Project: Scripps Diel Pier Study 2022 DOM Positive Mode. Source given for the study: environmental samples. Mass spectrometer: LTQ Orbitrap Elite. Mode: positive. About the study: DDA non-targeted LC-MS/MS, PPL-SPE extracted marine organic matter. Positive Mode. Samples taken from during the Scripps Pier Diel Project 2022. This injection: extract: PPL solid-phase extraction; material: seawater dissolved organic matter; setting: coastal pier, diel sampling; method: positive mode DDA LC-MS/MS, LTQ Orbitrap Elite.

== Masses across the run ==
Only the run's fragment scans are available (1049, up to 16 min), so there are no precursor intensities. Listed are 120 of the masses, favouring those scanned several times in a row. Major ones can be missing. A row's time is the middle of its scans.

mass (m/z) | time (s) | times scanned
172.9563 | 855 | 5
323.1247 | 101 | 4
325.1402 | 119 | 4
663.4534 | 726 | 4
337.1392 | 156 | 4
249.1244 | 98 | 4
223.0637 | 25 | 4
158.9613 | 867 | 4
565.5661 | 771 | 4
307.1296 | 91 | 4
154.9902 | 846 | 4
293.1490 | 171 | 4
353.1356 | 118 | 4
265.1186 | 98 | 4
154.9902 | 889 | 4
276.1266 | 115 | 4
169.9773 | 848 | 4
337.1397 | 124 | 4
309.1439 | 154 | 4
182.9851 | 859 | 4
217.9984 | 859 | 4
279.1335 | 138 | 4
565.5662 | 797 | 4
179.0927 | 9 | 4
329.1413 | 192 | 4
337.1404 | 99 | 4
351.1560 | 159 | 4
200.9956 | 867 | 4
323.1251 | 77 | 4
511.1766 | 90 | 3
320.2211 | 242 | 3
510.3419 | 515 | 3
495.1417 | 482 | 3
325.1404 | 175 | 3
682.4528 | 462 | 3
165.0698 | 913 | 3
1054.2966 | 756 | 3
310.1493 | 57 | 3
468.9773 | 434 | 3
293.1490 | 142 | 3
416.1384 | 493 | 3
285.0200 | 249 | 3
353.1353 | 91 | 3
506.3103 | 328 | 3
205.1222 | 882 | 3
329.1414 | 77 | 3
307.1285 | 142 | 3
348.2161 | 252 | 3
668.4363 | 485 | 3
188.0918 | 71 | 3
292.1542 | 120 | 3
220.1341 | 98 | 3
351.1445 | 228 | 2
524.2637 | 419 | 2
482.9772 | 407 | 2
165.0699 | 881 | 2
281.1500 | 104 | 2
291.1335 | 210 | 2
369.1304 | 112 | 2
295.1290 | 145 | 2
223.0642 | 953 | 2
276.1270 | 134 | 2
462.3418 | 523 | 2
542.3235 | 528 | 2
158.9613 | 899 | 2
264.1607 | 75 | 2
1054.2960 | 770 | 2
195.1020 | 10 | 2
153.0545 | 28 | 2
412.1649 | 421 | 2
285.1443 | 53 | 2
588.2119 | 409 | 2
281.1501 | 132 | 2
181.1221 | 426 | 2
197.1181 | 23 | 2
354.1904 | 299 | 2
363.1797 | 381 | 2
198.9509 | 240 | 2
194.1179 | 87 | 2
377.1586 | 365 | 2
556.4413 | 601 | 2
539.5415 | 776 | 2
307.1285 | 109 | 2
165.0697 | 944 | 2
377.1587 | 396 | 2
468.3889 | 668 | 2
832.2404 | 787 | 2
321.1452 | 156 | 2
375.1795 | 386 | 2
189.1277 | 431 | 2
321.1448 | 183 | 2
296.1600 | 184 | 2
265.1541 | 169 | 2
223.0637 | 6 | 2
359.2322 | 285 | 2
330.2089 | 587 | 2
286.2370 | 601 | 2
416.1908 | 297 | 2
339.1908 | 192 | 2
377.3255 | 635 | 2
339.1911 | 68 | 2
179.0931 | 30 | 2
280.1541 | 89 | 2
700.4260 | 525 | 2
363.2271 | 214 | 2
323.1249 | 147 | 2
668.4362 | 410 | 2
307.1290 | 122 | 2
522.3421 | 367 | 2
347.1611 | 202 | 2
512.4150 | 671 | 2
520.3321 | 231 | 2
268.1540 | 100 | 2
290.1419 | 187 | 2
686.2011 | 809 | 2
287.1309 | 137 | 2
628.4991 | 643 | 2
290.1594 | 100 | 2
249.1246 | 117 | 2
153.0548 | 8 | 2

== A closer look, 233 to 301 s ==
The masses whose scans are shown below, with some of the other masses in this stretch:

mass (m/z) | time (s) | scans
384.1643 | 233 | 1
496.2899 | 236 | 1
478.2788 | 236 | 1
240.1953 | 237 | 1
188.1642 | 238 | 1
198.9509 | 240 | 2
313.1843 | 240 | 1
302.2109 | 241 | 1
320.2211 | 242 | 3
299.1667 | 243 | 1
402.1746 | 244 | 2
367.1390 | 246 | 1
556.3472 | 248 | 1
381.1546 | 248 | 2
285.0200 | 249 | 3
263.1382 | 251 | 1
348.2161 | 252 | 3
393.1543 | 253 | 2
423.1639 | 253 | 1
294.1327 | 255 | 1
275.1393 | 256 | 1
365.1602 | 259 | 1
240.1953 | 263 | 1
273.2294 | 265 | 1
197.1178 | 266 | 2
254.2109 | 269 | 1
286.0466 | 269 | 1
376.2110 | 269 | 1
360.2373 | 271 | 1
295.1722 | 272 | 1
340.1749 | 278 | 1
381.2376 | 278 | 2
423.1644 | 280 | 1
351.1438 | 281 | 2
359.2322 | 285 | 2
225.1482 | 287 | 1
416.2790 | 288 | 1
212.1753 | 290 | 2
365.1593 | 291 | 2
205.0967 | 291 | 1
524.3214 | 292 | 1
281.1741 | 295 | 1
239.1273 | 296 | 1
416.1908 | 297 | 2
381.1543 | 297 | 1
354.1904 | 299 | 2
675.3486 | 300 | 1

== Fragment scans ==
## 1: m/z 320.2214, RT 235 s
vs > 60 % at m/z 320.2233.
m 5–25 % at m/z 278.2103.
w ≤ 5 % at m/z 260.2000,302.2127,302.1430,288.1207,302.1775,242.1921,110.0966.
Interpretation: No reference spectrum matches. Formula: undetermined. Neutral losses: C2H2O to 278.2103, C2H4O2 to 260.2000.

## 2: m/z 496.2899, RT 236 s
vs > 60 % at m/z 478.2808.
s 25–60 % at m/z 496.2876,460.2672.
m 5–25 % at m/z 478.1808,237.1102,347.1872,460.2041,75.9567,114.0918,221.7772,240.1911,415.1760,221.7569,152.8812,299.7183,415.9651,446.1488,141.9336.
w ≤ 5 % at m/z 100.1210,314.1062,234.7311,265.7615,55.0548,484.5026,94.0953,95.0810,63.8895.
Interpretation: Tentative composition C26H42NO8+. This ion alone may not settle the call.

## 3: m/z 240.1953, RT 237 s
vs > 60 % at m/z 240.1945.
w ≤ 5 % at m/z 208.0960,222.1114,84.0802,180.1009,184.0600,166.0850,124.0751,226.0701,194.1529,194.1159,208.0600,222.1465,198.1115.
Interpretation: Tentative composition C14H26NO2+. The call may need more than this one scan.

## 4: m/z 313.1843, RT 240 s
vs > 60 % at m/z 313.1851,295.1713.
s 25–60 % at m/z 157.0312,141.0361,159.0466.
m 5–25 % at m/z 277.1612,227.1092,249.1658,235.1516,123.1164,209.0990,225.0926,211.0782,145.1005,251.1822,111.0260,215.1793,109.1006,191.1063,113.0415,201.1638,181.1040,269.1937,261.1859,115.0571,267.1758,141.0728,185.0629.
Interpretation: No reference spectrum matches. Formula: undetermined. Neutral losses: CO2 to 269.1937. Small ions: 123.1164 C9H15+, 109.1006 C8H13+.

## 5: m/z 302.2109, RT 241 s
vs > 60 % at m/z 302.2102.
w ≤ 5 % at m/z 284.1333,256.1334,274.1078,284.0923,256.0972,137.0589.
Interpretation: Tentative composition C19H28NO2+. A better scan would help confirm this.

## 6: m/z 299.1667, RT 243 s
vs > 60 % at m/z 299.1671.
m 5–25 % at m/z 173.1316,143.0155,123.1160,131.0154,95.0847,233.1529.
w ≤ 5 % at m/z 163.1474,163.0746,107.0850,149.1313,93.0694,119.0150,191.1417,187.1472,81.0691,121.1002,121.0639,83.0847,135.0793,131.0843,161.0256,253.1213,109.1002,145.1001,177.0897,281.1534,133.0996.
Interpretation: Tentative composition C16H27O3S+.
Assigned peaks: 299.1671 precursor | 233.1529 C15H21O2+ | 191.1417 C13H19O+ loss of C3H8O2S | 187.1472 C14H19+ | 177.0897 C11H13O2+ | 173.1316 C13H17+ | 163.1474 C12H19+ loss of C4H8O3S | 163.0746 C10H11O2+ | 161.0256 C6H9O3S+ loss of C10H18 | 149.1313 C11H17+ loss of C5H10O3S | 145.1001 C11H13+ | 143.0155 C6H7O2S+ loss of C10H20O | 135.0793 C9H11O+ loss of C7H16O2S | 131.0843 C10H11+ | 131.0154 C5H7O2S+ loss of C11H20O | 123.1160 C9H15+ loss of C7H12O3S | 121.1002 C9H13+ loss of C7H14O3S | 121.0639 C8H9O+ loss of C8H18O2S | 119.0150 C4H7O2S+ loss of C12H20O | 109.1002 C8H13+ loss of C8H14O3S | 107.0850 C8H11+ loss of C8H16O3S | 95.0847 C7H11+ | 93.0694 C7H9+ | 83.0847 C6H11+ | 81.0691 C6H9+

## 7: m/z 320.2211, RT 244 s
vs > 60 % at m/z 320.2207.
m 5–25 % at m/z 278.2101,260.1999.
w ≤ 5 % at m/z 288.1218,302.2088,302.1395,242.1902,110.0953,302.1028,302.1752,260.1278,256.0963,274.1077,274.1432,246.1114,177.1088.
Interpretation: C19H30NO3+; most likely C19H29NO3 as [M+H]+. No structure assigned. A better scan would help confirm this.
Assigned peaks: 320.2207 precursor | 278.2101 C17H28NO2+ loss of C2H2O | 260.1999 C17H26NO+ loss of C2H4O2 | 242.1902 C17H24N+ loss of C2H6O3 | 110.0953 C7H12N+

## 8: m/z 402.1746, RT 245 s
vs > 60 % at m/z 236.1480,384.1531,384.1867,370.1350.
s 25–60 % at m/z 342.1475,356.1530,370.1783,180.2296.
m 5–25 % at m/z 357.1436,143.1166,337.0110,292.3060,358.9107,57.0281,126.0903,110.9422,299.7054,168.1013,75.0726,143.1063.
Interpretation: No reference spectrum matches. Formula: undetermined. Small ions: 168.1013 C9H14NO2+, 143.1063 C8H15O2+.

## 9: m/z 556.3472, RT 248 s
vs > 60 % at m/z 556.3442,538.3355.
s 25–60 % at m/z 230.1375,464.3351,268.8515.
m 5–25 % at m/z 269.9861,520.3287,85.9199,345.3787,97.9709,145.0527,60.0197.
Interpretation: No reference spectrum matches. Candidate ion formulas, none certain: C29H50NO9+ 0.80. The first would be C29H49NO9 as [M+H]+. If C29H50NO9+: peaks explained: 538.3355 C29H48NO8+, 464.3351 C27H46NO5+, 230.1375 C11H20NO4+. Neutral losses: H2O to 538.3355.

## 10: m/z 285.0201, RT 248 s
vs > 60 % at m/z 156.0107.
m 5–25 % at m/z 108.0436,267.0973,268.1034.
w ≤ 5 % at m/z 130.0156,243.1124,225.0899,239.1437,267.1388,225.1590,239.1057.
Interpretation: [M+H]+ of C10H9ClN4O2S; best candidate, uncertain: Sulfachloropyridazine, Nc1ccc(S(=O)(=O)Nc2ccc(Cl)nn2)cc1.
Assigned peaks: 156.0107 C6H6NO2S+ loss of C4H4ClN3 | 130.0156 C4H5ClN3+ loss of C6H5NO2S | 108.0436 C6H6NO+ loss of C4H4ClN3OS
Possible structures for C10H9ClN4O2S [M+H]+ (probability): Sulfachloropyridazine, Nc1ccc(S(=O)(=O)Nc2ccc(Cl)nn2)cc1 51% | Sulfaclozine, Nc1ccc(S(=O)(=O)Nc2cncc(Cl)n2)cc1 16% | something else 33%

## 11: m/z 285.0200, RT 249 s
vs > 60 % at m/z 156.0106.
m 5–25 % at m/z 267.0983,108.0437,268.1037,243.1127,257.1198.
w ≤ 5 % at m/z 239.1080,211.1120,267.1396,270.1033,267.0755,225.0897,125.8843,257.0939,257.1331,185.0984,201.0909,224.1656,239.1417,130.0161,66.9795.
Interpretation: [M+H]+ of C10H9ClN4O2S, probably Sulfachloropyridazine, Nc1ccc(S(=O)(=O)Nc2ccc(Cl)nn2)cc1. A better scan would help confirm this.
Assigned peaks: 156.0106 C6H6NO2S+ from *S(=O)(=O)c1ccc(N)cc1 | 108.0437 C6H6NO+ loss of C4H4ClN3OS
Possible structures for C10H9ClN4O2S [M+H]+ (probability): Sulfachloropyridazine, Nc1ccc(S(=O)(=O)Nc2ccc(Cl)nn2)cc1 73% | Sulfaclozine, Nc1ccc(S(=O)(=O)Nc2cncc(Cl)n2)cc1 10% | something else 17%

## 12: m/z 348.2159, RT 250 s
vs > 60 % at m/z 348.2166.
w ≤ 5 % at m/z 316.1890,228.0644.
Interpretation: C20H30NO4+; most likely C20H29NO4 as [M+H]+. No structure assigned. A better scan would help confirm this.
Assigned peaks: 348.2166 precursor | 316.1890 C19H26NO3+ loss of CH4O

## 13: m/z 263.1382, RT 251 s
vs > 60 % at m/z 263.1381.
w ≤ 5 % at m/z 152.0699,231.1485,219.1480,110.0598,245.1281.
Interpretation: The ion is best explained as C14H19N2O3+.
Assigned peaks: 263.1381 precursor | 245.1281 C14H17N2O2+ loss of H2O | 219.1480 C13H19N2O+ loss of CO2 | 152.0699 C8H10NO2+ loss of C6H9NO | 110.0598 C6H8NO+ loss of C8H11NO2

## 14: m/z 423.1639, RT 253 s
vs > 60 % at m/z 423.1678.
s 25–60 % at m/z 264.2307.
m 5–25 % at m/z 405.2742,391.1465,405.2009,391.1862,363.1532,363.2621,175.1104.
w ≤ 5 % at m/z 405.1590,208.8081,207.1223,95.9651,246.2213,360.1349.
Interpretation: Tentative composition C21H27O9+. The call may need more than this one scan.

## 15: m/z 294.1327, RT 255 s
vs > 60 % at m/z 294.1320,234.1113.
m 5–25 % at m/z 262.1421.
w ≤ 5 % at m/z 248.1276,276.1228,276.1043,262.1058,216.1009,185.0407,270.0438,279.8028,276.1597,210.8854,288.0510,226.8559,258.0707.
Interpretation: C15H20NO5+; most likely C15H19NO5 as [M+H]+. No structure assigned.
Assigned peaks: 294.1320 precursor | 276.1228 C15H18NO4+ loss of H2O | 262.1058 C14H16NO4+ loss of CH4O | 248.1276 C14H18NO3+ loss of CH2O2 | 234.1113 C13H16NO3+ loss of C2H4O2

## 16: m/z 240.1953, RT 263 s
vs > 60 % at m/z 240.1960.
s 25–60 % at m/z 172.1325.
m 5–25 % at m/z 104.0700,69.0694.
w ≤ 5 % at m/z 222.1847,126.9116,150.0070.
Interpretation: C14H26NO2+; most likely C14H25NO2 as [M+H]+. No structure assigned.
Assigned peaks: 240.1960 precursor | 222.1847 C14H24NO+ loss of H2O | 172.1325 C9H18NO2+ loss of C5H8 | 104.0700 C4H10NO2+ loss of C10H16 | 69.0694 C5H9+ loss of C9H17NO2
Possible structures for C14H25NO2 [M+H]+ (probability): CC(C)=CCN(CC=C(C)C)CCCC(=O)O (in silico) 11% | something else 89%

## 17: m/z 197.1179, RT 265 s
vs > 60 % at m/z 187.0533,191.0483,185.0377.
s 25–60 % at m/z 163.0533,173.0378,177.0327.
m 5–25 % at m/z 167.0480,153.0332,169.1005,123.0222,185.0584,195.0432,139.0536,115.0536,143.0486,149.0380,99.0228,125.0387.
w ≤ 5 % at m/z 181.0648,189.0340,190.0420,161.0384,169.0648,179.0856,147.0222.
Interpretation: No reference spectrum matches. Formula: undetermined. Small ions: 169.1005 C13H13+.

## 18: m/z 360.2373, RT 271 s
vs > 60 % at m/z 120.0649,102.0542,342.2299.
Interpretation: C18H34NO6+; most likely C18H33NO6 as [M+H]+. No structure assigned.
Assigned peaks: 120.0649 C4H10NO3+ | 102.0542 C4H8NO2+
Possible structures for C18H33NO6 [M+H]+ (probability): CC(O)C(NC(=O)CCCCCCCCCCCCC(=O)O)C(=O)O (in silico) 10% | something else 90%

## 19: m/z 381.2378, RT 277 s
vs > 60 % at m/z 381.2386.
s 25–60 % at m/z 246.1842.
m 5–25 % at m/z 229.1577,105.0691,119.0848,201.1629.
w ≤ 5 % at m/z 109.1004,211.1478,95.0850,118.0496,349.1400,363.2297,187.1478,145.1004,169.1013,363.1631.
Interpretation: C20H33N2O5+ fits the precursor's mass; [M+H]+ of C20H32N2O5. Structure not assigned.
Assigned peaks: 381.2386 precursor | 246.1842 C16H24NO+ loss of C4H9NO4 | 229.1577 C16H21O+ loss of C4H12N2O4 | 201.1629 C15H21+ loss of C5H12N2O5 | 187.1478 C14H19+ loss of C6H14N2O5 | 119.0848 C9H11+ | 118.0496 C4H8NO3+ | 109.1004 C8H13+ | 105.0691 C8H9+ | 95.0850 C7H11+

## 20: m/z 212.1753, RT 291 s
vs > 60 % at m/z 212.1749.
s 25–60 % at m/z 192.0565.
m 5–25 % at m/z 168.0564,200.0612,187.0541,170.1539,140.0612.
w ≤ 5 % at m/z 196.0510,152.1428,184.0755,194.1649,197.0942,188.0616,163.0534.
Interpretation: Tentative composition C11H22N3O+. The call may need more than this one scan.

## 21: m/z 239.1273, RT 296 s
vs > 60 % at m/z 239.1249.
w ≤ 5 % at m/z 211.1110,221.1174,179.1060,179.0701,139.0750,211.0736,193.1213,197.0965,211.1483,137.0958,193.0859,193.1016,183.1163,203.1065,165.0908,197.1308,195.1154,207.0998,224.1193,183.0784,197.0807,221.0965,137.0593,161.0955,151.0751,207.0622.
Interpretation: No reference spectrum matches. Formula: undetermined. Neutral losses: 2 H2O to 203.1065, CH2O2 to 193.1213, C2H6O to 193.0859, C2H4O2 to 179.1060. Small ions: 151.0751 C9H11O2+, 139.0750 C8H11O2+, 137.0958 C9H13O+, 137.0593 C8H9O2+.

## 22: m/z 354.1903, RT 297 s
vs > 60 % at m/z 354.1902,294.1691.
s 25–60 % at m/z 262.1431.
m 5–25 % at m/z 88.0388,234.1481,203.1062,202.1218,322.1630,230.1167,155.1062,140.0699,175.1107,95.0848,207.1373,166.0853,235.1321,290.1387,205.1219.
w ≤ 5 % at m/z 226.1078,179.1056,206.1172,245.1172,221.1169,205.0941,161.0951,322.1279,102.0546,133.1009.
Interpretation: C18H28NO6+; most likely C18H27NO6 as [M+H]+. No structure assigned.
Assigned peaks: 354.1902 precursor | 322.1630 C17H24NO5+ loss of CH4O | 294.1691 C16H24NO4+ loss of C2H4O2 | 262.1431 C15H20NO3+ loss of C3H8O3 | 235.1321 C14H19O3+ loss of C4H9NO3 | 234.1481 C14H20NO2+ loss of C4H8O4 | 207.1373 C13H19O2+ loss of C5H9NO4 | 206.1172 C12H16NO2+ loss of C6H12O4 | 205.1219 C13H17O2+ loss of C5H11NO4 | 203.1062 C13H15O2+ loss of C5H13NO4 | 202.1218 C13H16NO+ loss of C5H12O5 | 179.1056 C11H15O2+ loss of C7H13NO4 | 175.1107 C12H15O+ loss of C6H13NO5 | 166.0853 C9H12NO2+ loss of C9H16O4 | 155.1062 C9H15O2+ loss of C9H13NO4 | 140.0699 C7H10NO2+ | 95.0848 C7H11+ | 88.0388 C3H6NO2+
Possible structures for C18H27NO6 [M+H]+ (probability): COC(=O)CC1C(C(C)=CC=CC(C)C(=O)OC)CNC1C(=O)OC (in silico) 14% | something else 86%

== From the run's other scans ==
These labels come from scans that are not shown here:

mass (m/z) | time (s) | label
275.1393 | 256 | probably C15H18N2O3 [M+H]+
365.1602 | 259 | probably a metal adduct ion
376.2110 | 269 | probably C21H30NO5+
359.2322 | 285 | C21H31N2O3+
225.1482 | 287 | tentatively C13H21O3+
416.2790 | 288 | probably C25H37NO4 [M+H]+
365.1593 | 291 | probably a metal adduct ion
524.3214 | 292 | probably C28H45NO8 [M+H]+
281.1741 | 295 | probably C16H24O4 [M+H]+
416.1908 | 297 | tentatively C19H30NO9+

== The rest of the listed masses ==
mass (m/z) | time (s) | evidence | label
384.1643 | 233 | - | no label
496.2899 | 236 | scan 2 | tentatively C26H42NO8+
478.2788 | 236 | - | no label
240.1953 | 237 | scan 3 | tentatively C14H26NO2+
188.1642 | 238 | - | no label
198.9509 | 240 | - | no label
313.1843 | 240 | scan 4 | no label
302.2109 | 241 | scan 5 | tentatively C19H28NO2+
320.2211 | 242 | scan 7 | probably C19H29NO3 [M+H]+
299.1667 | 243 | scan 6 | tentatively C16H27O3S+
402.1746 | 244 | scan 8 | no label
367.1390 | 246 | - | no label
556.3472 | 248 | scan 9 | no label
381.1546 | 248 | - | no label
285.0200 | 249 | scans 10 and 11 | likely Sulfachloropyridazine, C10H9ClN4O2S [M+H]+, often an added standard
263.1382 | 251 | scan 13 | C14H19N2O3+
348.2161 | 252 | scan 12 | probably C20H29NO4 [M+H]+
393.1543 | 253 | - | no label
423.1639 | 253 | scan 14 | tentatively C21H27O9+
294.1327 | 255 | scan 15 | probably C15H19NO5 [M+H]+
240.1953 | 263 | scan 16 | probably C14H25NO2 [M+H]+
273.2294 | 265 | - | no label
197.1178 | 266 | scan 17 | no label
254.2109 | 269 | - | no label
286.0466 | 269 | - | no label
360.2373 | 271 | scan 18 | probably C18H33NO6 [M+H]+
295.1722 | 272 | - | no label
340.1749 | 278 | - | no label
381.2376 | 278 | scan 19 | probably C20H32N2O5 [M+H]+
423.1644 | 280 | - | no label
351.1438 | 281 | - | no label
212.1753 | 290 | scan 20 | tentatively C11H22N3O+
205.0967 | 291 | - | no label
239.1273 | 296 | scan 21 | no label
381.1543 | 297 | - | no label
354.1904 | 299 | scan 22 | probably C18H27NO6 [M+H]+
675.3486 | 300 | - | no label